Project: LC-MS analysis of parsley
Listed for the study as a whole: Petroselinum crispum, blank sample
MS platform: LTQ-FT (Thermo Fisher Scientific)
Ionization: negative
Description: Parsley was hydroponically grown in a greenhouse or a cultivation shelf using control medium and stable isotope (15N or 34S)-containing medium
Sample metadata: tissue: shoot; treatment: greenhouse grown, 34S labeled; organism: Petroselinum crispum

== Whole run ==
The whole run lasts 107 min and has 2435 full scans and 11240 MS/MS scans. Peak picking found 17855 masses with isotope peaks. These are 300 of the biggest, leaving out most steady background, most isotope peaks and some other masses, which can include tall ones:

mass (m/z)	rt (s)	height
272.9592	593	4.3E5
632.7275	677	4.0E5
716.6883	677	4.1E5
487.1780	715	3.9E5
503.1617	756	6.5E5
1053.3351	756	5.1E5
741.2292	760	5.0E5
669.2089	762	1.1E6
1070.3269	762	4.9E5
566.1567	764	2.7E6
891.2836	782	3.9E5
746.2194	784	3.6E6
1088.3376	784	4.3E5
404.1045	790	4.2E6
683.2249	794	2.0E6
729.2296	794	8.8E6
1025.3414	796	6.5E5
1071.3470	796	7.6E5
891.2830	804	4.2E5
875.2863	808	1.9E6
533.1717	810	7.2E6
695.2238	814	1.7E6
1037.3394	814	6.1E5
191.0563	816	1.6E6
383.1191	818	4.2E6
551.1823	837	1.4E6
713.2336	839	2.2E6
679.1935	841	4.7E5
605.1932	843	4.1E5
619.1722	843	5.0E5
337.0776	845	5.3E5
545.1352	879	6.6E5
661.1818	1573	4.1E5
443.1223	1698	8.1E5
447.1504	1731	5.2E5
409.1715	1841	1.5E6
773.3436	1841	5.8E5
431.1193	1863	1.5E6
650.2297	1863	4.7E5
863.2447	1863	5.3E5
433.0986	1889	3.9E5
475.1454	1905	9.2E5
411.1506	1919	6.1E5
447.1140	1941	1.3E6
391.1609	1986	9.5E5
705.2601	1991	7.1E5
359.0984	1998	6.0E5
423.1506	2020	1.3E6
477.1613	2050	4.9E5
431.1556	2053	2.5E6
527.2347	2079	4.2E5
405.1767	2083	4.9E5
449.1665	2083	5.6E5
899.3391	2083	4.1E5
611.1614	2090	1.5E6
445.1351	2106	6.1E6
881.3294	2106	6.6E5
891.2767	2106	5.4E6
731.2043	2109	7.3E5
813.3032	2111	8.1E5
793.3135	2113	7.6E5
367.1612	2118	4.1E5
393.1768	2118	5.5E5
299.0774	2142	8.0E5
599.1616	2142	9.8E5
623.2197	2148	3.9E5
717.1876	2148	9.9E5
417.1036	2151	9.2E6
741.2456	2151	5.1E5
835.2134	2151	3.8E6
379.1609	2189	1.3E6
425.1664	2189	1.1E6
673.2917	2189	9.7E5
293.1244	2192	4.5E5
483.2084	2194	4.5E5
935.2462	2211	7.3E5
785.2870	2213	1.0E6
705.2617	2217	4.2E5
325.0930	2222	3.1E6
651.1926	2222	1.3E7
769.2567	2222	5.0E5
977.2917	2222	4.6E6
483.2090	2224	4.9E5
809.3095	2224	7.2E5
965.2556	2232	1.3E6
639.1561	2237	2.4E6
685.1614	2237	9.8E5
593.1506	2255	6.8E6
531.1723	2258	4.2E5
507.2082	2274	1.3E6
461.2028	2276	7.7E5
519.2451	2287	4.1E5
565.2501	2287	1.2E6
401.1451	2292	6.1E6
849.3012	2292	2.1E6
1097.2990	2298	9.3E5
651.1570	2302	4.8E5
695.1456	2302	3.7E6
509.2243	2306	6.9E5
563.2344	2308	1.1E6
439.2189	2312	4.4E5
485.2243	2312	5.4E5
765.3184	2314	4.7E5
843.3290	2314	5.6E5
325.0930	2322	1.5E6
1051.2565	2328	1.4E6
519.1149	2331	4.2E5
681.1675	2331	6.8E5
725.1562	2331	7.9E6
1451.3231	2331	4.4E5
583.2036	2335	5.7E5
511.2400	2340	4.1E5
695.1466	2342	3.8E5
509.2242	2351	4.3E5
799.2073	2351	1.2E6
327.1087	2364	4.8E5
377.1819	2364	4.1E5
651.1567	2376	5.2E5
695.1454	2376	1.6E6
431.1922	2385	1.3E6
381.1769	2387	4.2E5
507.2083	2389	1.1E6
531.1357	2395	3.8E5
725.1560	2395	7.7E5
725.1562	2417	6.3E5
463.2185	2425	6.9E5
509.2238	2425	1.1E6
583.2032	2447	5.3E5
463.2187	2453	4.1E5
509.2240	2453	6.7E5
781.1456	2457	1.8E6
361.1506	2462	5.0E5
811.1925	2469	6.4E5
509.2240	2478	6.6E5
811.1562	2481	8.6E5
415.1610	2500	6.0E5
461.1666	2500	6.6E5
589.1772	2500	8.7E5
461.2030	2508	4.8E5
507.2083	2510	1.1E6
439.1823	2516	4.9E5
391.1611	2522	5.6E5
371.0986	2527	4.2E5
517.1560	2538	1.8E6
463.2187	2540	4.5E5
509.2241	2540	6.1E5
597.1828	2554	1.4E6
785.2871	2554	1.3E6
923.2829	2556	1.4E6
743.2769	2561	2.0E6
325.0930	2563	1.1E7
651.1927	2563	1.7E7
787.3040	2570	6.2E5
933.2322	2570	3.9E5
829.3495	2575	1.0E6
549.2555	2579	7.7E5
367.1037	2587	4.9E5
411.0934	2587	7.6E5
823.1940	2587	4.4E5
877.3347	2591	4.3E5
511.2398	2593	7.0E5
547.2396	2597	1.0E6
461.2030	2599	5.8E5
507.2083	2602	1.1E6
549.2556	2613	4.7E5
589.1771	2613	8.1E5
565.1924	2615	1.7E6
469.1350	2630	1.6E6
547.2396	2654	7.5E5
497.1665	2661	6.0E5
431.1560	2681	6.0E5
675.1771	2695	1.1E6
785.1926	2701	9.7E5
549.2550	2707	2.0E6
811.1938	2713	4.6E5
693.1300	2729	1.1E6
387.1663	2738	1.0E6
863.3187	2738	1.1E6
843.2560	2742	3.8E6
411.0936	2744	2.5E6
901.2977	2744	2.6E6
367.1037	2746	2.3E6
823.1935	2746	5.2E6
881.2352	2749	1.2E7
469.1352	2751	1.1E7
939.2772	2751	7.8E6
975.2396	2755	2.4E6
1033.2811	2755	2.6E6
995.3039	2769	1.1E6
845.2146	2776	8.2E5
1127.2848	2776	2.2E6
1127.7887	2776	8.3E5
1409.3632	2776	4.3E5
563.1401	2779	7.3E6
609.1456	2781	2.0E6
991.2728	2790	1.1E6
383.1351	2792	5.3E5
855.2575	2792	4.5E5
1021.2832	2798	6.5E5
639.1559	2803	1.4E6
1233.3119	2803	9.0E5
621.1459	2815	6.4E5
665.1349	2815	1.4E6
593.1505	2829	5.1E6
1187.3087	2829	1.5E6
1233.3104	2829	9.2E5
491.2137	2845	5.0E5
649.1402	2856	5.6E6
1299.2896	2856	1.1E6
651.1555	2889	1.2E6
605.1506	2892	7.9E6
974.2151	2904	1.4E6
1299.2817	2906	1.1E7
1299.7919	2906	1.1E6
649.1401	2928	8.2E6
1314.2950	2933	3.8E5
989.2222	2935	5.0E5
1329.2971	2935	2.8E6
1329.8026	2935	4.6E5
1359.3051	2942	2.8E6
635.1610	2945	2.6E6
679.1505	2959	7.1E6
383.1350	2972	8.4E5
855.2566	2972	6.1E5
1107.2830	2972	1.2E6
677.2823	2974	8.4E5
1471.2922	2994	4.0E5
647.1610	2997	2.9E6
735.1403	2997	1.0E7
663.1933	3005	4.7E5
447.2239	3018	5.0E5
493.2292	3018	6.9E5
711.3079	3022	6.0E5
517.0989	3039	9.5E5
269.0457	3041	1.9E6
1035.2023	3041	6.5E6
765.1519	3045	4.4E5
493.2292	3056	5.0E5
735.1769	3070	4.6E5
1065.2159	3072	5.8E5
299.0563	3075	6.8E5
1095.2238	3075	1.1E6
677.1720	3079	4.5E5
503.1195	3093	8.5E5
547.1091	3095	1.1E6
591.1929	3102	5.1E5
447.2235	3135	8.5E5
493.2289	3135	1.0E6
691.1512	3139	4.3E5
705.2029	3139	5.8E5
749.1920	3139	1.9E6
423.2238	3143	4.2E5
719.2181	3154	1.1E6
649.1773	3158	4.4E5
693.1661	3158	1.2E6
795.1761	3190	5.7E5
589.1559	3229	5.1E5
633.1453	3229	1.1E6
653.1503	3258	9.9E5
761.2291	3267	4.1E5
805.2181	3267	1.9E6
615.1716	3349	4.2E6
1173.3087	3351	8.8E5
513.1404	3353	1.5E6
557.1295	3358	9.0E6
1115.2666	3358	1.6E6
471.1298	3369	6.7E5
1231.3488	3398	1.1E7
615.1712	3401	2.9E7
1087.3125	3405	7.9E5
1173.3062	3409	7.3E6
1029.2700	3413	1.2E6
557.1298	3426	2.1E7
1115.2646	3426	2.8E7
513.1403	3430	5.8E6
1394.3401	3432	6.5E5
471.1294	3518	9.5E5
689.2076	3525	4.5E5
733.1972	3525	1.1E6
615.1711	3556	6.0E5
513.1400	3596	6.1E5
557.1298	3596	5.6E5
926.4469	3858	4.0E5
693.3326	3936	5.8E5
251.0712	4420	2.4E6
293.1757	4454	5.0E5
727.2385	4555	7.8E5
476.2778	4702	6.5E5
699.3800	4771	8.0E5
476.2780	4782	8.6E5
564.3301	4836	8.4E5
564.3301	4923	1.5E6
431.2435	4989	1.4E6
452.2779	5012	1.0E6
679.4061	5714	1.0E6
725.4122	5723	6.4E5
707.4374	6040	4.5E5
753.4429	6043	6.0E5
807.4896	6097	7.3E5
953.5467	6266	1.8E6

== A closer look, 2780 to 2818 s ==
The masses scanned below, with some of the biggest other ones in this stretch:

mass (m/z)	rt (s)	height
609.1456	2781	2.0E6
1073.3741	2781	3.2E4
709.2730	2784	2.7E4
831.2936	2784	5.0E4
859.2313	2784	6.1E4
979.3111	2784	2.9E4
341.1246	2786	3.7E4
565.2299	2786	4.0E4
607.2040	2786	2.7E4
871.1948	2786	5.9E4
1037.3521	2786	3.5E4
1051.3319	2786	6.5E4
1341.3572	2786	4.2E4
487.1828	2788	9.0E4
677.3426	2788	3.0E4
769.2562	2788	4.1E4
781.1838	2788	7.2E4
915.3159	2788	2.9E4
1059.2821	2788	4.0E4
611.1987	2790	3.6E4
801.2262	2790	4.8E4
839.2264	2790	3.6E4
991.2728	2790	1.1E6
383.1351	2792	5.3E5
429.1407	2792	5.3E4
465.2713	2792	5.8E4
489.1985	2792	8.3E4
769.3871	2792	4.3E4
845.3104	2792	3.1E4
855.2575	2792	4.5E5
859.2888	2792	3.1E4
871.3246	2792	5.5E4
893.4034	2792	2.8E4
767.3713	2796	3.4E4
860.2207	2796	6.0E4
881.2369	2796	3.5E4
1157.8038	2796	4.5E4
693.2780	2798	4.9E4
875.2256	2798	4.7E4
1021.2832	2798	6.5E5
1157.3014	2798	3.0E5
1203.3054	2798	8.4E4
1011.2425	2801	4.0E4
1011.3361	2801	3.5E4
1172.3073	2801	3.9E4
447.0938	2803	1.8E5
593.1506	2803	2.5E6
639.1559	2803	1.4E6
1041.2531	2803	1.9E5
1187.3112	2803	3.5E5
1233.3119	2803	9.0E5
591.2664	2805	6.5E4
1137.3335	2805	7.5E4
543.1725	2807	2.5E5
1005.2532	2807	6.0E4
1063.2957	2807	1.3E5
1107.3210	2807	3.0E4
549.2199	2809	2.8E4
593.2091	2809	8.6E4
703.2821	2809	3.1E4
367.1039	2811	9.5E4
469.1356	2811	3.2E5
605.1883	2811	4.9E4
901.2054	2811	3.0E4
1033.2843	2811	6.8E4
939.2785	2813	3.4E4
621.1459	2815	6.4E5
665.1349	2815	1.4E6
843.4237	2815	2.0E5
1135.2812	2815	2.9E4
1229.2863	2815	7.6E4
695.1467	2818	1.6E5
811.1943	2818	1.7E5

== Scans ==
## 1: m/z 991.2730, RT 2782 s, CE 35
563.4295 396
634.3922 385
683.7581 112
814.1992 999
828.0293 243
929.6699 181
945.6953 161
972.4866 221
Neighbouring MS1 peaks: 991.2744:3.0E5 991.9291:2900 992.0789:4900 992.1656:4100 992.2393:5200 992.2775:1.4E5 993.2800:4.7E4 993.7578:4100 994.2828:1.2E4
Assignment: Tentative composition C45H51O25-. Some main peaks are unassigned, so the spectrum may be mixed.

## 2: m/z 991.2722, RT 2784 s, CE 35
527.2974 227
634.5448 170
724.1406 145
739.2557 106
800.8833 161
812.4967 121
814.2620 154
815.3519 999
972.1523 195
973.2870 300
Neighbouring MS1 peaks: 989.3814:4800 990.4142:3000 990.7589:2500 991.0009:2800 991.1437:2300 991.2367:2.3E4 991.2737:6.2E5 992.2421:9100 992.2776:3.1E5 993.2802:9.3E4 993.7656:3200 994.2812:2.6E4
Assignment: Tentative composition C45H51O25-. This scan alone may not settle the call. Some main peaks are unassigned, so the spectrum may be mixed.

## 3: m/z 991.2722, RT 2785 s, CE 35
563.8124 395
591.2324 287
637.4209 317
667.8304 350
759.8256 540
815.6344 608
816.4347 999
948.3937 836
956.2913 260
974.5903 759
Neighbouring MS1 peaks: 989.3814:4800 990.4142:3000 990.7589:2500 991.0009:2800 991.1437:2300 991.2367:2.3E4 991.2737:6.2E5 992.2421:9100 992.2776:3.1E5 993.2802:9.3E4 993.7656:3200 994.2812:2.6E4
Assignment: Ion C45H51O25-, likely [M+CH3COO]- of C43H48O23; structure open. Some main peaks are unassigned, so the spectrum may be mixed.

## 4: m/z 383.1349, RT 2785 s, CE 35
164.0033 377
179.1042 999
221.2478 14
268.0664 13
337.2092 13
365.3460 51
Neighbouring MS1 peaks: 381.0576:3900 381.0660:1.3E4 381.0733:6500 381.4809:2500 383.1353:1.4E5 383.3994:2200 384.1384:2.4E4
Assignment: Tentative composition C18H23O9-. This scan alone may not settle the call. Some main peaks are unassigned, so the spectrum may be mixed.

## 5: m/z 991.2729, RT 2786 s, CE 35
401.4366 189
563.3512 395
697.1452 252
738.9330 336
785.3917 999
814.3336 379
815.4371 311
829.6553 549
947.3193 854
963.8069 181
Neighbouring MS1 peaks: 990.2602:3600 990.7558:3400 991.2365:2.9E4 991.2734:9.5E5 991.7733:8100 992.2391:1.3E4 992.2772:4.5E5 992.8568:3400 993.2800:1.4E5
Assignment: Ion C45H51O25-, likely [M+CH3COO]- of C43H48O23; structure open. Some main peaks are unassigned, so the spectrum may be mixed.

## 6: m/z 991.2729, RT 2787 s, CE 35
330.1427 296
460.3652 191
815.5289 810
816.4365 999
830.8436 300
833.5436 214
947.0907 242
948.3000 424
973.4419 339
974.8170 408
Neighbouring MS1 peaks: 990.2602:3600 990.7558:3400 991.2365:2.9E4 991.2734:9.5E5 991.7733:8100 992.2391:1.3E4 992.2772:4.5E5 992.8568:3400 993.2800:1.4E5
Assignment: Tentative composition C45H51O25-. Some main peaks are unassigned, so the spectrum may be mixed.

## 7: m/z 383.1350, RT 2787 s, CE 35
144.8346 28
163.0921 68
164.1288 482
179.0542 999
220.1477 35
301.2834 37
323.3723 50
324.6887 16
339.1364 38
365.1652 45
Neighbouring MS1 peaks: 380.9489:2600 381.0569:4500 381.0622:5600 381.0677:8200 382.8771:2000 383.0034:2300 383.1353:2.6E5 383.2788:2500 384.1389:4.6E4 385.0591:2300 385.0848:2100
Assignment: Tentative composition C18H23O9-. This scan alone may not settle the call. Some main peaks are unassigned, so the spectrum may be mixed.

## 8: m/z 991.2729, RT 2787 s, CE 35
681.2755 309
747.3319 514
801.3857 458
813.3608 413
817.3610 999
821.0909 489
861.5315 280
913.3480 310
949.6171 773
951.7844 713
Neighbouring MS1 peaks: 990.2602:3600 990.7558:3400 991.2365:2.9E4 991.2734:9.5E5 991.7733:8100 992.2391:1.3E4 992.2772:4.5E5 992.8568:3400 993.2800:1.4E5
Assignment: Tentative composition C45H51O25-. This scan alone may not settle the call. Some main peaks are unassigned, so the spectrum may be mixed.

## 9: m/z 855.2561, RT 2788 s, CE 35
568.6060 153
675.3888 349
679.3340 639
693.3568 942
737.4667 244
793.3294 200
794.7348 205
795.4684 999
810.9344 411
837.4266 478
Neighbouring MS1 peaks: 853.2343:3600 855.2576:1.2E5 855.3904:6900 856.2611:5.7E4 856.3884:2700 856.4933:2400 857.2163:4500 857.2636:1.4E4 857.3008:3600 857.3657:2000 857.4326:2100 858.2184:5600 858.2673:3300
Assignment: Tentative composition C38H47O22-. Some main peaks are unassigned, so the spectrum may be mixed.

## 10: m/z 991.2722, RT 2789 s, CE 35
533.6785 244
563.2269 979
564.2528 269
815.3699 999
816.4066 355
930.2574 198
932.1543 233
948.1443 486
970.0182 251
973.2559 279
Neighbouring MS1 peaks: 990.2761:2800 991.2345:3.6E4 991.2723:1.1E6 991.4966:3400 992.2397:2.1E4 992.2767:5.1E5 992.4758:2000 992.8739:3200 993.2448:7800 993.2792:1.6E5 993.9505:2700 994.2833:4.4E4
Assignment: Tentative composition C45H51O25-. Some main peaks are unassigned, so the spectrum may be mixed.

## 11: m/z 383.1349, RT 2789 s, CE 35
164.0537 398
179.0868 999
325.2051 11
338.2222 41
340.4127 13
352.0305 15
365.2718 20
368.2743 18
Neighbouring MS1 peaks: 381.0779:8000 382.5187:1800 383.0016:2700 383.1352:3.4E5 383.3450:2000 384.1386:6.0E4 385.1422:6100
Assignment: Tentative composition C18H23O9-. This scan alone may not settle the call. (p = 0.79).
Annotated peaks:
179.0868 C14H11-

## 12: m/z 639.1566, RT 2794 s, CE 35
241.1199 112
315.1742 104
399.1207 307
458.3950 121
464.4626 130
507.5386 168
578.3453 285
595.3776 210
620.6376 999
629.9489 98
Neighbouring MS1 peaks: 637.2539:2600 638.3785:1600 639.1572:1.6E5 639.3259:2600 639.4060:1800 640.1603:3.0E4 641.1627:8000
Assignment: Tentative composition C28H31O17-. This scan alone may not settle the call. Some main peaks are unassigned, so the spectrum may be mixed.

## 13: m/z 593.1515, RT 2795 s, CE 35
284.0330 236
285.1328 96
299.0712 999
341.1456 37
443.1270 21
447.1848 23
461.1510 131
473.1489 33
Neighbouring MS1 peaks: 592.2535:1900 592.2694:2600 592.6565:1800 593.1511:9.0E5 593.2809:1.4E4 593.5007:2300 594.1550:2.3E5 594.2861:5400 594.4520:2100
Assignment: Tentative composition C27H29O15-. (p = 0.67).
Annotated peaks:
299.0712 C20H11O3-
284.0330 C15H8O6-•

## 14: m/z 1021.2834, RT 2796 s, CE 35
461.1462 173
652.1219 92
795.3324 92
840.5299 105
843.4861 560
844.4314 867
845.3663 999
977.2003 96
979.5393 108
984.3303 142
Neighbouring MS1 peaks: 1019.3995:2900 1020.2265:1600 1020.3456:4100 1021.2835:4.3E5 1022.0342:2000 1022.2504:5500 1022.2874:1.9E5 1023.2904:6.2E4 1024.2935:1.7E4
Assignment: Tentative composition C46H53O26-. This scan alone may not settle the call. Some main peaks are unassigned, so the spectrum may be mixed.

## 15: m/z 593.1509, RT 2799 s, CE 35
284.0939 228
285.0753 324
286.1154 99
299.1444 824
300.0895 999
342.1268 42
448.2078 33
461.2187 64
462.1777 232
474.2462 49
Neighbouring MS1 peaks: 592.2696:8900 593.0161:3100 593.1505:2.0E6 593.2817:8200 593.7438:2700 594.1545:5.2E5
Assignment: Tentative composition C27H29O15-. This scan alone may not settle the call. Some main peaks are unassigned, so the spectrum may be mixed.

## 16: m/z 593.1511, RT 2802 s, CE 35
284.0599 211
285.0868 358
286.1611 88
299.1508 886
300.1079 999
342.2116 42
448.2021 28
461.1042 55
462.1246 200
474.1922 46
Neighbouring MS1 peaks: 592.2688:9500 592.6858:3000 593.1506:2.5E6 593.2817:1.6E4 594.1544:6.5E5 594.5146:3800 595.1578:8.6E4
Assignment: Tentative composition C27H29O15-. This scan alone may not settle the call.

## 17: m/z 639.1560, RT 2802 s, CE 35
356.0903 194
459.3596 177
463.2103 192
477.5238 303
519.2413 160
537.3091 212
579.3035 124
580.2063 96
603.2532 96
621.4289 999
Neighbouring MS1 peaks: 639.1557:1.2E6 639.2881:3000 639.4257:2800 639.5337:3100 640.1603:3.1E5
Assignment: Tentative composition C28H31O17-. Some main peaks are unassigned, so the spectrum may be mixed.

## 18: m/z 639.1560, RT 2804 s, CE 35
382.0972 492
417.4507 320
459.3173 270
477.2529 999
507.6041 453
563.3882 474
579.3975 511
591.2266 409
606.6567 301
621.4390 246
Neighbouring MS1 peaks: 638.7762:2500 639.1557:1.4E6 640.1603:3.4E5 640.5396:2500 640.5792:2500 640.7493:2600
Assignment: Tentative composition C28H31O17-. Some main peaks are unassigned, so the spectrum may be mixed.

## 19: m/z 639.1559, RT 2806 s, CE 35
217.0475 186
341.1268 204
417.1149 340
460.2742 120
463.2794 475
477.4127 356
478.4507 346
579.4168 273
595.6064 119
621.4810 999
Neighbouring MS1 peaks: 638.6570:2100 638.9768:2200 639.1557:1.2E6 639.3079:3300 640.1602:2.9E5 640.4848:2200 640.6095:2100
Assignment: Tentative composition C28H31O17-. Some main peaks are unassigned, so the spectrum may be mixed.

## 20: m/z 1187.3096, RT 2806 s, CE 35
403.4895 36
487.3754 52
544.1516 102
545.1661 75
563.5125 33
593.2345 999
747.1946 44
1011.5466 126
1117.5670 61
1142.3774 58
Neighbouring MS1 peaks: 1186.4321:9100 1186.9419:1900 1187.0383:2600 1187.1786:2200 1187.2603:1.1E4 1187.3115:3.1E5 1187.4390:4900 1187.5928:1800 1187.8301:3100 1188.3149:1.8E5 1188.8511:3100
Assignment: Tentative composition C54H59O30-. Some main peaks are unassigned, so the spectrum may be mixed.

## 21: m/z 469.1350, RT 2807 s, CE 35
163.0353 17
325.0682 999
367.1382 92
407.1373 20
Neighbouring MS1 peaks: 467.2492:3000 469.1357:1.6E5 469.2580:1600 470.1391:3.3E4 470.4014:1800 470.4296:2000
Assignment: Tentative composition C21H25O12-. This scan alone may not settle the call. Some main peaks are unassigned, so the spectrum may be mixed.

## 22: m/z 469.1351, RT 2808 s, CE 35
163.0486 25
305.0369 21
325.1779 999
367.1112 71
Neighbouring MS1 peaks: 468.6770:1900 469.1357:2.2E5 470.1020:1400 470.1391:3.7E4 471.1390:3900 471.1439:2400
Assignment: Tentative composition C21H25O12-. This scan alone may not settle the call. Some main peaks are unassigned, so the spectrum may be mixed.

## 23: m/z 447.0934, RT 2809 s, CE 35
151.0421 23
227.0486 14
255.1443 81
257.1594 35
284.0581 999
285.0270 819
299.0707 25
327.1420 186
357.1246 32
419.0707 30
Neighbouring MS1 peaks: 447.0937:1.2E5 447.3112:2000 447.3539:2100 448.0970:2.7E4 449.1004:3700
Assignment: Composition C21H19O11-; not identified further. This scan alone may not settle the call. Some main peaks are unassigned, so the spectrum may be mixed.

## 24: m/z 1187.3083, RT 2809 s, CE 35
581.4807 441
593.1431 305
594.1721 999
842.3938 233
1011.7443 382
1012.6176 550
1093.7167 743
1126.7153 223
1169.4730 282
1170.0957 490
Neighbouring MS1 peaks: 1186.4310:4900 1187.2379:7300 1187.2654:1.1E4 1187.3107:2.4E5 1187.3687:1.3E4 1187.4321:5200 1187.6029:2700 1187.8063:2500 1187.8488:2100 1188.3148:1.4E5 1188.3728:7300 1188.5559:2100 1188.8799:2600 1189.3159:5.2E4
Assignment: Tentative composition C54H59O30-. Some main peaks are unassigned, so the spectrum may be mixed.

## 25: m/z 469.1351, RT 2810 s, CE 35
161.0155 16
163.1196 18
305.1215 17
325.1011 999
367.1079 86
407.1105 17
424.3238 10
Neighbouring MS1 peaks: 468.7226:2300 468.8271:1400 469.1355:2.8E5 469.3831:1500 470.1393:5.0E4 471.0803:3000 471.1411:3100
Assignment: Tentative composition C21H25O12-. This scan alone may not settle the call. Some main peaks are unassigned, so the spectrum may be mixed.

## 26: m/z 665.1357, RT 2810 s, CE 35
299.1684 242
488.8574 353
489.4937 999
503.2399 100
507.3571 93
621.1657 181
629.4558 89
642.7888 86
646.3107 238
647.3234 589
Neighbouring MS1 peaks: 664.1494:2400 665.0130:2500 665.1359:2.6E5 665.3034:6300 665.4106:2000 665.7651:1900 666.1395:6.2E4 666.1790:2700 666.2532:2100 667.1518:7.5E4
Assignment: Tentative composition C29H29O18-. This scan alone may not settle the call. Some main peaks are unassigned, so the spectrum may be mixed.

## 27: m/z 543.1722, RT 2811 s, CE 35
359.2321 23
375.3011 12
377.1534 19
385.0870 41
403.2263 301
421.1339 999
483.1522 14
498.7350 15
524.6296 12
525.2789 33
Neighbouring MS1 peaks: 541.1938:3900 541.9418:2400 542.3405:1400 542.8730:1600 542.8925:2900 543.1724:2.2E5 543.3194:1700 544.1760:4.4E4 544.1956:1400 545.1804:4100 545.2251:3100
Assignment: Tentative composition C24H31O14-. (p = 0.65).
Annotated peaks:
421.1339 C17H25O12-

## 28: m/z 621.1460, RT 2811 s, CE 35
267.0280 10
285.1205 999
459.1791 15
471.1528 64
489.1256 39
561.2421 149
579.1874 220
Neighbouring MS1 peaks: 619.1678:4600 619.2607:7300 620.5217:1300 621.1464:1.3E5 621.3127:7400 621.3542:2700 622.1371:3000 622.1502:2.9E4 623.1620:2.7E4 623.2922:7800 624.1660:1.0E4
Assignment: Composition C28H29O16-; not identified further. This scan alone may not settle the call.

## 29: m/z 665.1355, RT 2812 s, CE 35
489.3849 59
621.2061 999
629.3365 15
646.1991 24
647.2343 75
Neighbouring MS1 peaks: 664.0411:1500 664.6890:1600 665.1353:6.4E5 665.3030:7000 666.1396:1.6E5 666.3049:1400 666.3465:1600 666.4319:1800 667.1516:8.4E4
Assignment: Tentative composition C29H29O18-. This scan alone may not settle the call. Some main peaks are unassigned, so the spectrum may be mixed.

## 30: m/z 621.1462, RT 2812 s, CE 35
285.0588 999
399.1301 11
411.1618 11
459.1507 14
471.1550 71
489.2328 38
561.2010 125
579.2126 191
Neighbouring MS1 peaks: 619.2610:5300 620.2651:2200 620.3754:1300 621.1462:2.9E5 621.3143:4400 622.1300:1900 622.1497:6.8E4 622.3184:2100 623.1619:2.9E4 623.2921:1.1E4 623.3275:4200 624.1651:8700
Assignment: Tentative composition C28H29O16-. This scan alone may not settle the call.

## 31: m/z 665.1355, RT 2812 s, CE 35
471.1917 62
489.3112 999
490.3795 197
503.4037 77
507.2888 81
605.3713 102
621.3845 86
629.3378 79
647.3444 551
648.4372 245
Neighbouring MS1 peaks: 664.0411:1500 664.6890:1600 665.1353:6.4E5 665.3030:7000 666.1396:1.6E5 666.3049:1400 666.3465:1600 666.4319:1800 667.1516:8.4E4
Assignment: Tentative composition C29H29O18-. This scan alone may not settle the call. Some main peaks are unassigned, so the spectrum may be mixed.

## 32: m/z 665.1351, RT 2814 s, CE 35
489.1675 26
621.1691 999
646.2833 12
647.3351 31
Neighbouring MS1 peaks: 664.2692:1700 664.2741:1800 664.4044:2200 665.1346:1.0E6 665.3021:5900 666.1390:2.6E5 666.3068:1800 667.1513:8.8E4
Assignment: Tentative composition C29H29O18-. This scan alone may not settle the call. Some main peaks are unassigned, so the spectrum may be mixed.

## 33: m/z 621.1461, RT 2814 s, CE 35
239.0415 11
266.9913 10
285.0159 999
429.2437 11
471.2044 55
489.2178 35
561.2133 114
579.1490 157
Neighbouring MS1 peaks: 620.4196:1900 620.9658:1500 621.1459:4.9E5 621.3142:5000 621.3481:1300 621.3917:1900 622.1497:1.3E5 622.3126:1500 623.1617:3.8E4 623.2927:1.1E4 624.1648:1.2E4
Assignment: Tentative composition C28H29O16-. This scan alone may not settle the call. Some main peaks are unassigned, so the spectrum may be mixed.

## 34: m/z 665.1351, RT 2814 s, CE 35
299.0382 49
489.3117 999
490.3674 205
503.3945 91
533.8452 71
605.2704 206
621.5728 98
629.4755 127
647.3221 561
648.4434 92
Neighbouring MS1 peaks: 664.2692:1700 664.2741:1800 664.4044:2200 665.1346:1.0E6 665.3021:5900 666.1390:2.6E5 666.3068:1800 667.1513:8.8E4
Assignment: Tentative composition C29H29O18-. This scan alone may not settle the call. Some main peaks are unassigned, so the spectrum may be mixed.

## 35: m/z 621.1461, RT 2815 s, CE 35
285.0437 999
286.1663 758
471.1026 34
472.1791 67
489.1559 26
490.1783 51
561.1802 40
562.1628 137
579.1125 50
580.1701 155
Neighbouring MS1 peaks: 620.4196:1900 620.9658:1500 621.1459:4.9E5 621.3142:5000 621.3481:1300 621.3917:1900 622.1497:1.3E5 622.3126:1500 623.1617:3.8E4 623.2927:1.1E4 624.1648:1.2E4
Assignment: Tentative composition C28H29O16-. This scan alone may not settle the call. Some main peaks are unassigned, so the spectrum may be mixed.

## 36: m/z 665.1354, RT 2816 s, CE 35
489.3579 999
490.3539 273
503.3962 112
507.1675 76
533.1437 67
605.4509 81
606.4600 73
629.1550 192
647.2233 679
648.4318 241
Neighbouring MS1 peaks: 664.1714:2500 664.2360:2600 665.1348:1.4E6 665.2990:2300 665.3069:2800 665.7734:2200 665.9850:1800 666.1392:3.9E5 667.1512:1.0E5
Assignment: Tentative composition C29H29O18-. This scan alone may not settle the call. Some main peaks are unassigned, so the spectrum may be mixed.

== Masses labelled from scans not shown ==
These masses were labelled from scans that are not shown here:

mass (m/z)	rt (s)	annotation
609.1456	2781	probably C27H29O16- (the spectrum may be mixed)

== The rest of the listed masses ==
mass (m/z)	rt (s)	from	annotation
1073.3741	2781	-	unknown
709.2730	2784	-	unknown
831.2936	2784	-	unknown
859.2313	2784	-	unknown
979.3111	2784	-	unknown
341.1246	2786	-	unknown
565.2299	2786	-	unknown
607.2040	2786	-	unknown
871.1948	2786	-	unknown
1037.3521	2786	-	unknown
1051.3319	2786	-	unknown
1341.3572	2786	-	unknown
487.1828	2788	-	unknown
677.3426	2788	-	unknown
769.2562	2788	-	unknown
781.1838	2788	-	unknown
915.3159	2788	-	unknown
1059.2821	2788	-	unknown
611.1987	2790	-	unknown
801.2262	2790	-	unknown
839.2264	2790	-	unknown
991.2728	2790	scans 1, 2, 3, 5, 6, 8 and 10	probably C43H48O23 [M+CH3COO]- (the spectrum may be mixed)
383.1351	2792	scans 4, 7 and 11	tentatively C18H23O9- (the spectrum may be mixed)
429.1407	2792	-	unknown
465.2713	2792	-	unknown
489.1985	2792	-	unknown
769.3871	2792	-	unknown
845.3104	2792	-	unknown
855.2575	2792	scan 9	tentatively C38H47O22- (the spectrum may be mixed)
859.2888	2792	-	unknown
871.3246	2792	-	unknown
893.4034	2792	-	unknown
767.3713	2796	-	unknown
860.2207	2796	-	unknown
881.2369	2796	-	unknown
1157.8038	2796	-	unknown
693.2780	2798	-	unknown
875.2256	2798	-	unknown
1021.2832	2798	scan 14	tentatively C46H53O26- (the spectrum may be mixed)
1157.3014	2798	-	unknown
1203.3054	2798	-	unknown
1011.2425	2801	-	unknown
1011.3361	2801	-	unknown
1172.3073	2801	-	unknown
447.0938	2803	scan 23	probably C21H19O11- (the spectrum may be mixed)
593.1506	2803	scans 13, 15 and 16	tentatively C27H29O15-
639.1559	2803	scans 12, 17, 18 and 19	tentatively C28H31O17- (the spectrum may be mixed)
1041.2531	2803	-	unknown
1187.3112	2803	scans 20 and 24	tentatively C54H59O30- (the spectrum may be mixed)
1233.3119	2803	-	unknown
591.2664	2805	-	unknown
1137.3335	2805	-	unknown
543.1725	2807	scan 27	tentatively C24H31O14-
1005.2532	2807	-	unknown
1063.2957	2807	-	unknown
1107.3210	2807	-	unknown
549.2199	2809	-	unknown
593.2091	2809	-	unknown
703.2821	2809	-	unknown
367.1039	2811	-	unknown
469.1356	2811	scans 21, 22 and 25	tentatively C21H25O12- (the spectrum may be mixed)
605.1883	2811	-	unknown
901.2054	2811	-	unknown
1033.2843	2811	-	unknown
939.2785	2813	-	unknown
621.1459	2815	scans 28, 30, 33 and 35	probably C28H29O16-
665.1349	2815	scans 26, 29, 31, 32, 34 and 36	tentatively C29H29O18- (the spectrum may be mixed)
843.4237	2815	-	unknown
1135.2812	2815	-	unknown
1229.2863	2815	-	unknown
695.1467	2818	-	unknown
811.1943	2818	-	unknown